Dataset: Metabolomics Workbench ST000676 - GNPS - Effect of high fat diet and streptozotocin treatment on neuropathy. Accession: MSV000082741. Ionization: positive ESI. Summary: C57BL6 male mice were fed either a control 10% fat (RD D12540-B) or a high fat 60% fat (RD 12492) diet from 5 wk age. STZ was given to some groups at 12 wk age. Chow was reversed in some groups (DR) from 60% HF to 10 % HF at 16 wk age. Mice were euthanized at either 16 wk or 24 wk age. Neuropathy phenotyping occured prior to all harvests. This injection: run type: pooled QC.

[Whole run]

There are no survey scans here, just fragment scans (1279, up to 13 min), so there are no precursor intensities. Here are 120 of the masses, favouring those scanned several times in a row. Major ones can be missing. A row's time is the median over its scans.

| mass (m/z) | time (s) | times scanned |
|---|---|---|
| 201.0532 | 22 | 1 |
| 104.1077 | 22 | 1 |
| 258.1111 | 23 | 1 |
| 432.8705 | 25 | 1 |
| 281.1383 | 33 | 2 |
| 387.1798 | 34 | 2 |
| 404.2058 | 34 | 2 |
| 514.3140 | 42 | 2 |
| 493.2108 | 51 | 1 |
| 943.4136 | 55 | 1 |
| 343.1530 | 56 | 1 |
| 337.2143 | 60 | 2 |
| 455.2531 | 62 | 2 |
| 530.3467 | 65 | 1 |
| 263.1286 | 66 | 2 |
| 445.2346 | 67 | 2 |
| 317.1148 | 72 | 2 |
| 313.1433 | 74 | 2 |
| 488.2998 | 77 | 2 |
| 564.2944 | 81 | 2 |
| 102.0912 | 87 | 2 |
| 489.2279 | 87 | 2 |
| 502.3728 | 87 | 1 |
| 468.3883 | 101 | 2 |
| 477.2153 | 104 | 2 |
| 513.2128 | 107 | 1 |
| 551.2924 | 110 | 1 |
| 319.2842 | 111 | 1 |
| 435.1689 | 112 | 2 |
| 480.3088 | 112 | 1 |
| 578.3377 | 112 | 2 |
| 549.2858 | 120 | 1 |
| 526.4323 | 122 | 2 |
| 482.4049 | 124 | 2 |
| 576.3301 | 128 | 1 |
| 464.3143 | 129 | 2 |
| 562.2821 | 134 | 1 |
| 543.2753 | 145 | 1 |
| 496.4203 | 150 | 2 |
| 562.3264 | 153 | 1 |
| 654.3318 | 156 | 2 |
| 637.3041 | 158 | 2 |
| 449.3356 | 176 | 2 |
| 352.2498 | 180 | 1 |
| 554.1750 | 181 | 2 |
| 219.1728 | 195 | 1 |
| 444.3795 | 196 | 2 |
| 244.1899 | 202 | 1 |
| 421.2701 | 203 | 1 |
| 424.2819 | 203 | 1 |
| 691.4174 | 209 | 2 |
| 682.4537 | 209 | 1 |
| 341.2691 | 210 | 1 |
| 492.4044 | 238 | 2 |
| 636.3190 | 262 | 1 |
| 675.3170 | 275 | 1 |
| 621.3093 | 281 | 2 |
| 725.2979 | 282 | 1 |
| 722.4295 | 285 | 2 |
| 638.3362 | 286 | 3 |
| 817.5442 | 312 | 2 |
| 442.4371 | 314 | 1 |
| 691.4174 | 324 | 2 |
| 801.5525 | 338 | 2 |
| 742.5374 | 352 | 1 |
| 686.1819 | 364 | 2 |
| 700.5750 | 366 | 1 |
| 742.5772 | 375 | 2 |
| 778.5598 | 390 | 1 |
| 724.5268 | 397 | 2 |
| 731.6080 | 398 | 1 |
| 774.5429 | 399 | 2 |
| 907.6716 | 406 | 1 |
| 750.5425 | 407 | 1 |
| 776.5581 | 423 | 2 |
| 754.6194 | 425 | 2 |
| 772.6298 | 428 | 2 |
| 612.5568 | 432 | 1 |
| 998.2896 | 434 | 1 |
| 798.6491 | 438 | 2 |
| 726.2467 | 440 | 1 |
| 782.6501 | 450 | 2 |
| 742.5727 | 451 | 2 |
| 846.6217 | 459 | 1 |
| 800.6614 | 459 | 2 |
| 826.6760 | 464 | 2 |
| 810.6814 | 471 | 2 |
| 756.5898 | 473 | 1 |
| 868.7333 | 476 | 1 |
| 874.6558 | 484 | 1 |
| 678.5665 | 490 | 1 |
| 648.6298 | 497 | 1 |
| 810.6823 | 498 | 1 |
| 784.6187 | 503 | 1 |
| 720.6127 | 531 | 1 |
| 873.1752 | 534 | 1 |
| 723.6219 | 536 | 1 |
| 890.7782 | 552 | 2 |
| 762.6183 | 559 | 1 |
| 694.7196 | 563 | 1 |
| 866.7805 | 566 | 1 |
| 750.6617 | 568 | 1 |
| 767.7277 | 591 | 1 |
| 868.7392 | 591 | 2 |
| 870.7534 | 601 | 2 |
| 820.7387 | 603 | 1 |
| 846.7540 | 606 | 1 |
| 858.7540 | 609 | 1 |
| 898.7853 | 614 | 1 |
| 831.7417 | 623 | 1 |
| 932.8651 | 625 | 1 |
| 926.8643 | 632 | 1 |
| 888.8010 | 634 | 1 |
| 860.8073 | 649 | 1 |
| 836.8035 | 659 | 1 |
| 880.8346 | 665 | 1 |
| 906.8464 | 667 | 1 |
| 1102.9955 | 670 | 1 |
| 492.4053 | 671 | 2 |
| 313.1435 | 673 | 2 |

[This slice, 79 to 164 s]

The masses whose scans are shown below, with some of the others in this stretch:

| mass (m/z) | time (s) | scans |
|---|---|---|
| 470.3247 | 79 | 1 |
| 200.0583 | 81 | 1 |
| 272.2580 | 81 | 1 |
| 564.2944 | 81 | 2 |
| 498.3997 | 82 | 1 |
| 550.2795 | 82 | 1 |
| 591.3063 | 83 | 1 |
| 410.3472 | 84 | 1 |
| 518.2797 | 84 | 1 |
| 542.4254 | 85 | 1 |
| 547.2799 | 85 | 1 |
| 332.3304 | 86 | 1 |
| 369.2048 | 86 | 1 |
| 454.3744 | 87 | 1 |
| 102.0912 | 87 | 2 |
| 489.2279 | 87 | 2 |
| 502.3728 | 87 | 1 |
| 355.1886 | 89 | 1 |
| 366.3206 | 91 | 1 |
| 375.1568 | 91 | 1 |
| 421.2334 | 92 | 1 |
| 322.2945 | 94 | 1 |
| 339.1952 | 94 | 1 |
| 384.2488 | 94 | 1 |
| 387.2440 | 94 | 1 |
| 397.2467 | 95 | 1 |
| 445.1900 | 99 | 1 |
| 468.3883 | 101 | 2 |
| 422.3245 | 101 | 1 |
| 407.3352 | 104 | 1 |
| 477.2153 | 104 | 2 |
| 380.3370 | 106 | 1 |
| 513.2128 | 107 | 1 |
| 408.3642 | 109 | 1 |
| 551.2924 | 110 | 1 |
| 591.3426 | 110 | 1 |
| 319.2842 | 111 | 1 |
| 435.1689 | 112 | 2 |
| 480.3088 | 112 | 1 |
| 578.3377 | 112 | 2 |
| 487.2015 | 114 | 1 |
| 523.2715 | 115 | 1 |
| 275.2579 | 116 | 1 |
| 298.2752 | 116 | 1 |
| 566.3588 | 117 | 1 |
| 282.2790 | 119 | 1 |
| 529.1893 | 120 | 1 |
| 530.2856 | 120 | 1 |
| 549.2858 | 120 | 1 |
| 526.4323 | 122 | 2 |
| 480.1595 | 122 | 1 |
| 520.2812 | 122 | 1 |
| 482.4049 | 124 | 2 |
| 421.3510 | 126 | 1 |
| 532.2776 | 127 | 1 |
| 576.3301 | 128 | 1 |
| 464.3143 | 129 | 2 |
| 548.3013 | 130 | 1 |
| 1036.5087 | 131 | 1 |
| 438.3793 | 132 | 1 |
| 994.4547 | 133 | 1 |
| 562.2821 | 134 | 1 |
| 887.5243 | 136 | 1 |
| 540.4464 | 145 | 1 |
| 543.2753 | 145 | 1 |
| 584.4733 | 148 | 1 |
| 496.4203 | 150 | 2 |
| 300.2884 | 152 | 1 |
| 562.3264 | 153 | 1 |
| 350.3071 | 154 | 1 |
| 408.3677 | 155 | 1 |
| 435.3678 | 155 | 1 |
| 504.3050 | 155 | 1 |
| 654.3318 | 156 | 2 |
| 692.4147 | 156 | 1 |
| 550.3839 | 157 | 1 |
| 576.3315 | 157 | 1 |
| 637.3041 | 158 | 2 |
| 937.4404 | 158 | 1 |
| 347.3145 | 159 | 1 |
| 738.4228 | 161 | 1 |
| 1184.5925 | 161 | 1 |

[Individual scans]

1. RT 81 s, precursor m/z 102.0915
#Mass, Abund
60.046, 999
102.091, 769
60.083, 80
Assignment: Tentative composition C5H12NO+.

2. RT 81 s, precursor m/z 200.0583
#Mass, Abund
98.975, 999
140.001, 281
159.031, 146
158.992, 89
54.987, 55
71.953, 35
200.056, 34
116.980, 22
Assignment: Probably not a sample metabolite as such: calcium adduct ion, CaC7H14NO3+.

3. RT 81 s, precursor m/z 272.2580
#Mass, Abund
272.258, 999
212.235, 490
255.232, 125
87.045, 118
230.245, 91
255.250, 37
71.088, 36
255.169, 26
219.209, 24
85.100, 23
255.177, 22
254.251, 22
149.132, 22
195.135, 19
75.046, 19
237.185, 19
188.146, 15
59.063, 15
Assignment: The ion is C16H34NO2+. A better scan would help confirm this.

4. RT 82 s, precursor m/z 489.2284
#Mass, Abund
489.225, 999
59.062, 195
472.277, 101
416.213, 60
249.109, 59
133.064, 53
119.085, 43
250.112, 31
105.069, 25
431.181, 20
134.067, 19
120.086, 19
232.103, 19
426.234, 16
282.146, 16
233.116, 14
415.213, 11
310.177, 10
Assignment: Small ions: 119.085 C9H11+, 105.069 C8H9+. Formula: undetermined. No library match.

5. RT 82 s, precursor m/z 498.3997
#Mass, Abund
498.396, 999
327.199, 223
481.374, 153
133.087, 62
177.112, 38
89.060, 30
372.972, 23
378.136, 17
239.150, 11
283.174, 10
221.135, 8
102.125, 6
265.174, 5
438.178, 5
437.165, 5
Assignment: Likely formula C25H52O8 ([M+NH4]+, ion C25H56NO8+). Class: Organooxygen compounds.
Peaks: 89.060 C4H9O2+; 133.087 C6H13O3+; 177.112 C8H17O4+; 239.150 C10H23O6+; 283.174 C12H27O7+; 327.199 C14H31O8+; 481.374 C25H53O8+ (loss of NH3); 498.396 C25H56NO8+ (precursor)

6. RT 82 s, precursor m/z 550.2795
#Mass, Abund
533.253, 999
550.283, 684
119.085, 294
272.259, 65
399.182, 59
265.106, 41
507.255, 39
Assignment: Mass differences fit NH3 to 533.253. Small ions: 119.085 C9H11+. Formula: undetermined. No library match.

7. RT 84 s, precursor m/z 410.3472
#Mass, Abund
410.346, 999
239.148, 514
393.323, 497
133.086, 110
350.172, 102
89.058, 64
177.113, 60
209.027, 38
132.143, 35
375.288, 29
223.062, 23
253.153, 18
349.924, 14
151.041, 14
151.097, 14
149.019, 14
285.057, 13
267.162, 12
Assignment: Likely formula C21H44O6 ([M+NH4]+, ion C21H48NO6+). Class: Organooxygen compounds. A better scan would help confirm this.
Chance of each structure for C21H44O6 [M+NH4]+: 2-[2-[2-[2-(2-undecoxyethoxy)ethoxy]ethoxy]ethoxy]ethanol, CCCCCCCCCCCOCCOCCOCCOCCOCCO: 42%; CCCCCCCC(C)CCOCCOCCOCCOCCOCCO: 3%; CC(C)CCCCCCCCOCCOCCOCCOCCOCCO: 3%; other: 52%
Peaks: 239.148 C10H23O6+; 410.346 C21H48NO6+ (precursor)

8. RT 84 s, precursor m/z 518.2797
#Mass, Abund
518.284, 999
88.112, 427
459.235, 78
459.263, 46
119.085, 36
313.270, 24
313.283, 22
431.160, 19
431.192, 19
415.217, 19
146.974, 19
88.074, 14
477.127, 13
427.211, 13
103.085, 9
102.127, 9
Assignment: Small ions: 119.085 C9H11+, 88.112 C5H14N+. Formula: undetermined. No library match.

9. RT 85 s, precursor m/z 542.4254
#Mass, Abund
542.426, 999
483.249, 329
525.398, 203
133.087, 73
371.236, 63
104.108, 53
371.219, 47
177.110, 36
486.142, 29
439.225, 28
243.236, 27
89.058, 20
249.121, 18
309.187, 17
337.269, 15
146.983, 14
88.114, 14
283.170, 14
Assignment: Tentative composition C27H60NO9+. A better scan would help confirm this.

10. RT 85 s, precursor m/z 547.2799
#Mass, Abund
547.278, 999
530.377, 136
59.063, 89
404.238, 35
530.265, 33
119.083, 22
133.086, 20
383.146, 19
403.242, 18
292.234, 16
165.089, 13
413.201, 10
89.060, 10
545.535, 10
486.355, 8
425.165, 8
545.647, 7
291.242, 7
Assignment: Small ions: 133.086 C6H13O3+, 89.060 C4H9O2+. Formula: undetermined. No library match.

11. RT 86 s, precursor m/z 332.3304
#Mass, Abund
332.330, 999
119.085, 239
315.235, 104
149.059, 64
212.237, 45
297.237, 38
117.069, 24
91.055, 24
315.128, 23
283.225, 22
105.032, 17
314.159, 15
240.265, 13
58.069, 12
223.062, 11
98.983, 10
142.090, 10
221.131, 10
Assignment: Tentative composition C23H42N+.
Peaks: 91.055 C7H7+; 117.069 C9H9+; 119.085 C9H11+; 212.237 C14H30N+; 332.330 C23H42N+ (precursor)

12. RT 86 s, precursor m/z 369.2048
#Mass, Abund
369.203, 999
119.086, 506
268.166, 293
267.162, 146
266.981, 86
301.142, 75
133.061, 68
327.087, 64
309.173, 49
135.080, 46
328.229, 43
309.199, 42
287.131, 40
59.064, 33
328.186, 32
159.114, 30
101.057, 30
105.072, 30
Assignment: Mass differences fit C5H8 to 301.142. Small ions: 119.086 C9H11+. Formula: undetermined. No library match.

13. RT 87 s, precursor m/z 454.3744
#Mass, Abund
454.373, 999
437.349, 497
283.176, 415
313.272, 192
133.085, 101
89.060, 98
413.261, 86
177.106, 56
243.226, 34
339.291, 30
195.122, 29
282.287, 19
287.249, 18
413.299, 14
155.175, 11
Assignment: Likely formula C23H48O7 ([M+NH4]+, ion C23H52NO7+). Class: Organooxygen compounds. A better scan would help confirm this.
Chance of each structure for C23H48O7 [M+NH4]+: CCCCCCCCCCCOCCOCCOCCOCCOCCOCCO: 36%; other: 64%
Peaks: 89.060 C4H9O2+; 195.122 C8H19O5+; 283.176 C12H27O7+; 437.349 C23H49O7+ (loss of NH3); 454.373 C23H52NO7+ (precursor)

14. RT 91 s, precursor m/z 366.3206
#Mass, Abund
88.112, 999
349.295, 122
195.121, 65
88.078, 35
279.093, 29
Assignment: Tentative composition C19H44NO5+.
Peaks: 195.121 C8H19O5+; 349.295 C19H41O5+ (loss of NH3)

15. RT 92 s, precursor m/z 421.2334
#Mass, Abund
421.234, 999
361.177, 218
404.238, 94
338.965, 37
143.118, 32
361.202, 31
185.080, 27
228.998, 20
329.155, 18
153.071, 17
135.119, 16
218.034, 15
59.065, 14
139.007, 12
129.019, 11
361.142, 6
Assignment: Small ions: 143.118 C7H15N2O+, 129.019 C5H5O4+. Formula: undetermined. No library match.

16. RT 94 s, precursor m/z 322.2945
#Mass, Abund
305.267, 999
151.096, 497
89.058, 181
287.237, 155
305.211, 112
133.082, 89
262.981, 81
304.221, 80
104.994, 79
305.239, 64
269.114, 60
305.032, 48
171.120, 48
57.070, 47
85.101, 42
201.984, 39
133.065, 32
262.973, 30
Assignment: Tentative composition C17H40NO4+. This spectrum alone may not be enough to confirm it.
Chance of each structure for C17H36O4 [M+NH4]+: 2-[2-(2-undecoxyethoxy)ethoxy]ethanol, CCCCCCCCCCCOCCOCCOCCO: 38%; other: 62%
Peaks: 57.070 C4H9+; 85.101 C6H13+; 151.096 C6H15O4+; 305.267 C17H37O4+ (loss of NH3)

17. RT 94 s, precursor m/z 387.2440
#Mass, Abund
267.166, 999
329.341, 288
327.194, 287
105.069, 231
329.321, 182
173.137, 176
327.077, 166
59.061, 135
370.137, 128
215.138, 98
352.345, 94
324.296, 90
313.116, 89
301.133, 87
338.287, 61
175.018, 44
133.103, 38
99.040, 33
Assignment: Small ions: 105.069 C8H9+, 59.061 C2H7N2+. Formula: undetermined. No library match.

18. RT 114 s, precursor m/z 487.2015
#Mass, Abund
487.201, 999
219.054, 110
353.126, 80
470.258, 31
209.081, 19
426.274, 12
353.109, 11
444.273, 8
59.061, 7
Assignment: Small ions: 59.061 C2H7N2+. Ranked ion formulas (unconfirmed): C24H31N4O5S+ 0.08. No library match.

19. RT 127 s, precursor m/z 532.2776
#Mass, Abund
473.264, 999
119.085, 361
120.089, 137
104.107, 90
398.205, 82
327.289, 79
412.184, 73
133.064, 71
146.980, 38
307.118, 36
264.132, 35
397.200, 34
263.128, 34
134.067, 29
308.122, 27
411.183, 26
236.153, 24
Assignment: Small ions: 119.085 C9H11+, 104.107 C5H14NO+. Formula: undetermined. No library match.

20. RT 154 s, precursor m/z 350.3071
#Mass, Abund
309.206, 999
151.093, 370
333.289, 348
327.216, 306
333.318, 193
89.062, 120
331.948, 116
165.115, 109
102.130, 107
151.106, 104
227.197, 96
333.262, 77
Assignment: Tentative composition C22H40NO2+. A better scan would help confirm this.

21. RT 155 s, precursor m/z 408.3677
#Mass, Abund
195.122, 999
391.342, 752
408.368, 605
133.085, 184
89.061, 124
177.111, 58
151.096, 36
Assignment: [M+NH4]+ of C22H46O5; a weak lead is 2-[2-[2-(2-tetradecoxyethoxy)ethoxy]ethoxy]ethanol, CCCCCCCCCCCCCCOCCOCCOCCOCCO or something close to it. Class: Organooxygen compounds.
Peaks: 195.122 C8H19O5+; 391.342 C22H47O5+ (loss of NH3); 408.368 C22H50NO5+ (precursor)

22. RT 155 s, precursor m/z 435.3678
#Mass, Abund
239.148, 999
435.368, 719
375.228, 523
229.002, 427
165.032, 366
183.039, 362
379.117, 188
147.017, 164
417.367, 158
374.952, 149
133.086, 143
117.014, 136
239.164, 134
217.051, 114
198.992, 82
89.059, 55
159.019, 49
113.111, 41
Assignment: Tentative composition C24H51O6+.

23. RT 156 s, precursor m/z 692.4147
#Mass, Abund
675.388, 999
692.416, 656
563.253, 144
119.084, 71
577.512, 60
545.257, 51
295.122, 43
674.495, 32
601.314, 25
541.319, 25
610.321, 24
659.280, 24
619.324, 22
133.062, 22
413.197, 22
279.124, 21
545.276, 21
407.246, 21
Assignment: Mass differences fit NH3 to 675.388. Small ions: 119.084 C9H11+. Formula: undetermined. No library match.

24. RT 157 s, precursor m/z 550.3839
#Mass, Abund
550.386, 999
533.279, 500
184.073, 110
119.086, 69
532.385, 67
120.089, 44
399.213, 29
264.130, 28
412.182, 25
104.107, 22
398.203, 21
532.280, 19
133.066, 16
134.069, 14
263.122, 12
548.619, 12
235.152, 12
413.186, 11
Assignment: The ion is C28H57NO7P+.

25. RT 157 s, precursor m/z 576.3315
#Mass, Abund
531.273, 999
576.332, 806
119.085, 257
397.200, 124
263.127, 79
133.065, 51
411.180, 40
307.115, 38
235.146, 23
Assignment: Mass differences fit C2H7N to 531.273. Ranked ion formulas (unconfirmed): C35H46NO6+ 0.62. Assuming C35H46NO6+: fragments: 531.273 C33H39O6+, 411.180 C24H27O6+, 397.200 C24H29O5+, 263.127 C15H19O4+, 133.065 C9H9O+, 119.085 C9H11+. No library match.

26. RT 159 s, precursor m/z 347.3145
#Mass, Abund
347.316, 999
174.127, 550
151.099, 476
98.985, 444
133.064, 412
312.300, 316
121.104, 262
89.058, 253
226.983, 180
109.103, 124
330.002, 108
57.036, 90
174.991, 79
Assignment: The ion is C20H43O4+. A better scan would help confirm this.

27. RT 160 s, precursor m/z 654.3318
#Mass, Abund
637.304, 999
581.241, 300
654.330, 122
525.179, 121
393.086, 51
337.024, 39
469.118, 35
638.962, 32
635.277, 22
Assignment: [M+NH4]+ of C33H50O8P2; best candidate, uncertain: CC(C)(C)c1ccc(OP2(=O)OCC3(CO2)COP(=O)(Oc2ccc(C(C)(C)C)cc2C(C)(C)C)OC3)c(C(C)(C)C)c1.
Chance of each structure for C33H50O8P2 [M+NH4]+: CC(C)(C)c1ccc(OP2(=O)OCC3(CO2)COP(=O)(Oc2ccc(C(C)(C)C)cc2C(C)(C)C)OC3)c(C(C)(C)C)c1: 63%; other: 37%
Peaks: 393.086 C15H23O8P2+; 525.179 C25H35O8P2+; 581.241 C29H43O8P2+ (loss of C4H11N); 637.304 C33H51O8P2+ (loss of NH3); 654.330 C33H54NO8P2+ (precursor)

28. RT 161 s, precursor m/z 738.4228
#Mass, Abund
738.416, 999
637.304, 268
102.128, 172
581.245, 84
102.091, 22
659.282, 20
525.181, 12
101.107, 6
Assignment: Small ions: 102.128 C6H16N+, 102.091 C5H12NO+. Ranked ion formulas (unconfirmed): C35H64NO15+ 0.10. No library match.

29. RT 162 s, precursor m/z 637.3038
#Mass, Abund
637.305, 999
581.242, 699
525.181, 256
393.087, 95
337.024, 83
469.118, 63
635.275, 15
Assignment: Elutes with scan 27, and the two masses fit one molecule, C33H50O8P2, as [M+NH4]+ there and [M+H]+ here. So this ion is probably C33H51O8P2+.
Peaks: 393.087 C15H23O8P2+; 469.118 C21H27O8P2+; 525.181 C25H35O8P2+; 581.242 C29H43O8P2+ (loss of C4H8); 637.305 C33H51O8P2+ (precursor)

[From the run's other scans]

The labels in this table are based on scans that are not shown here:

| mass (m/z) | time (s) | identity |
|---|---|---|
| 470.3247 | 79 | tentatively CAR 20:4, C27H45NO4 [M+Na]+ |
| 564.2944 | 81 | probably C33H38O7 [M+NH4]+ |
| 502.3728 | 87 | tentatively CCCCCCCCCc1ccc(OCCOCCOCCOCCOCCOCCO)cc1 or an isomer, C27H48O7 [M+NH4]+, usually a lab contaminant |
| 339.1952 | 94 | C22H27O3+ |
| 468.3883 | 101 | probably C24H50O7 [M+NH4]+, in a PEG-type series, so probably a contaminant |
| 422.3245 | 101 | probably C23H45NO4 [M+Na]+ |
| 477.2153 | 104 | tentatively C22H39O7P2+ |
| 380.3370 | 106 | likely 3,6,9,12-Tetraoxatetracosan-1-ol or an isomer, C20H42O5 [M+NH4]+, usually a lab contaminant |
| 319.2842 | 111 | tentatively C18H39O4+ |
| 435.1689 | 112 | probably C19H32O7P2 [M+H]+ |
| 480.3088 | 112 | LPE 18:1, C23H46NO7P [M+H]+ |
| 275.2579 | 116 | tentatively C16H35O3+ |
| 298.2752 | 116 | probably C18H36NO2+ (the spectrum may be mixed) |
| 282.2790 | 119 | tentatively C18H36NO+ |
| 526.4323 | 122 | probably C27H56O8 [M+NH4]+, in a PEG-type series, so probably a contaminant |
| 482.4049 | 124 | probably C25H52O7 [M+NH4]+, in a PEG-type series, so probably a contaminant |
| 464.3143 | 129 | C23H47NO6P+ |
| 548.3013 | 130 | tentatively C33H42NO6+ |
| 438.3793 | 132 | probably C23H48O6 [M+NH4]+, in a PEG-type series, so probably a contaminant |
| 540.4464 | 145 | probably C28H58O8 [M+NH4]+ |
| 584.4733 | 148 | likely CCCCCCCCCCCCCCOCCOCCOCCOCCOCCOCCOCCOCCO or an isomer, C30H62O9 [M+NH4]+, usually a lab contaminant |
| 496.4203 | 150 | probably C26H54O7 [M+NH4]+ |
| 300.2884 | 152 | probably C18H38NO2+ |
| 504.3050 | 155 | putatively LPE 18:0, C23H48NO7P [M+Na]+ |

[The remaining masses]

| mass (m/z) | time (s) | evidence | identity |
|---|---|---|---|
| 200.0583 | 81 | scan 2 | probably a calcium adduct ion |
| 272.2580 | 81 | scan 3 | probably C16H34NO2+ |
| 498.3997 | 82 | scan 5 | probably C25H52O8 [M+NH4]+, in a PEG-type series, so probably a contaminant |
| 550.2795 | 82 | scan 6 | unknown |
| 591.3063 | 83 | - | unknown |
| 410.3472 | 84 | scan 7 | probably C21H44O6 [M+NH4]+, in a PEG-type series, so probably a contaminant |
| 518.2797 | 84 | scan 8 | unknown |
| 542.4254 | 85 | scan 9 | tentatively C27H60NO9+, in a PEG-type series, so probably a contaminant |
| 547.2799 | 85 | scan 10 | unknown |
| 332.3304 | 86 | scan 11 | tentatively C23H42N+ |
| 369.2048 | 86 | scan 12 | unknown |
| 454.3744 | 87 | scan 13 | probably C23H48O7 [M+NH4]+, in a PEG-type series, so probably a contaminant |
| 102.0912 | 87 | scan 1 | tentatively C5H12NO+ |
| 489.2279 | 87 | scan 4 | unknown |
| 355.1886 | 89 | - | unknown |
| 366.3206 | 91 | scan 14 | tentatively C19H44NO5+, in a PEG-type series, so probably a contaminant |
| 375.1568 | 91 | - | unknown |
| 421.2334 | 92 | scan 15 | unknown |
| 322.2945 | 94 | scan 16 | tentatively C17H40NO4+, in a PEG-type series, so probably a contaminant |
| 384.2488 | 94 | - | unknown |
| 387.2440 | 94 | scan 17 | unknown |
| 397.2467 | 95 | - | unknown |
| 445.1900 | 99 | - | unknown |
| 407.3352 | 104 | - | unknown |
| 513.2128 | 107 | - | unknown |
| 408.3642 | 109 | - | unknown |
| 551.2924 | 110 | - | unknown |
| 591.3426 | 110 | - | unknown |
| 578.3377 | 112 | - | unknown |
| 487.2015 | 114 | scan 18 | unknown |
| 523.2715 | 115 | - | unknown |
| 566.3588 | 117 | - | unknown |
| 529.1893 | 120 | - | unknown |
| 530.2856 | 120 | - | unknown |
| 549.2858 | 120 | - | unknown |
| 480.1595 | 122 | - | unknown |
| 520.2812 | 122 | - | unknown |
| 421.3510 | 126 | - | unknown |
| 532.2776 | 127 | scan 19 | unknown |
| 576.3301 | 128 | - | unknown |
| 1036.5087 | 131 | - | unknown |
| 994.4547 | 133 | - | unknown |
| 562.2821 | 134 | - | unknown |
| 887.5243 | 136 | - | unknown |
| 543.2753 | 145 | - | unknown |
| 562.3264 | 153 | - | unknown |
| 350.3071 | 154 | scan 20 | tentatively C22H40NO2+ |
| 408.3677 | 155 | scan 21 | tentatively 2-[2-[2-(2-tetradecoxyethoxy)ethoxy]ethoxy]ethanol or an isomer, C22H46O5 [M+NH4]+, usually a lab contaminant |
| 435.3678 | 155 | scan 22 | tentatively C24H51O6+ |
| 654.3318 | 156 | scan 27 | tentatively CC(C)(C)c1ccc(OP2(=O)OCC3(CO2)COP(=O)(Oc2ccc(C(C)(C)C)cc2C(C)(C)C)OC3)c(C(C)(C)C)c1, C33H50O8P2 [M+NH4]+, usually a lab contaminant |
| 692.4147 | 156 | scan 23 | unknown |
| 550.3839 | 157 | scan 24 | probably C28H57NO7P+ |
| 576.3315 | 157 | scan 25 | unknown |
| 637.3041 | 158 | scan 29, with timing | probably [M+H]+ of the molecule that gives 654.3318 (C33H50O8P2), usually a lab contaminant |
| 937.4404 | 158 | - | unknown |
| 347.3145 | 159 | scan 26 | probably C20H43O4+ |
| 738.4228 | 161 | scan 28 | unknown |
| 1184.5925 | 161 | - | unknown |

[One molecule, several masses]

- At 156 s, 2 masses probably come from one molecule, tentatively CC(C)(C)c1ccc(OP2(=O)OCC3(CO2)COP(=O)(Oc2ccc(C(C)(C)C)cc2C(C)(C)C)OC3)c(C(C)(C)C)c1 (C33H50O8P2), usually a lab contaminant: 654.3318 [M+NH4]+ and 637.3041 [M+H]+.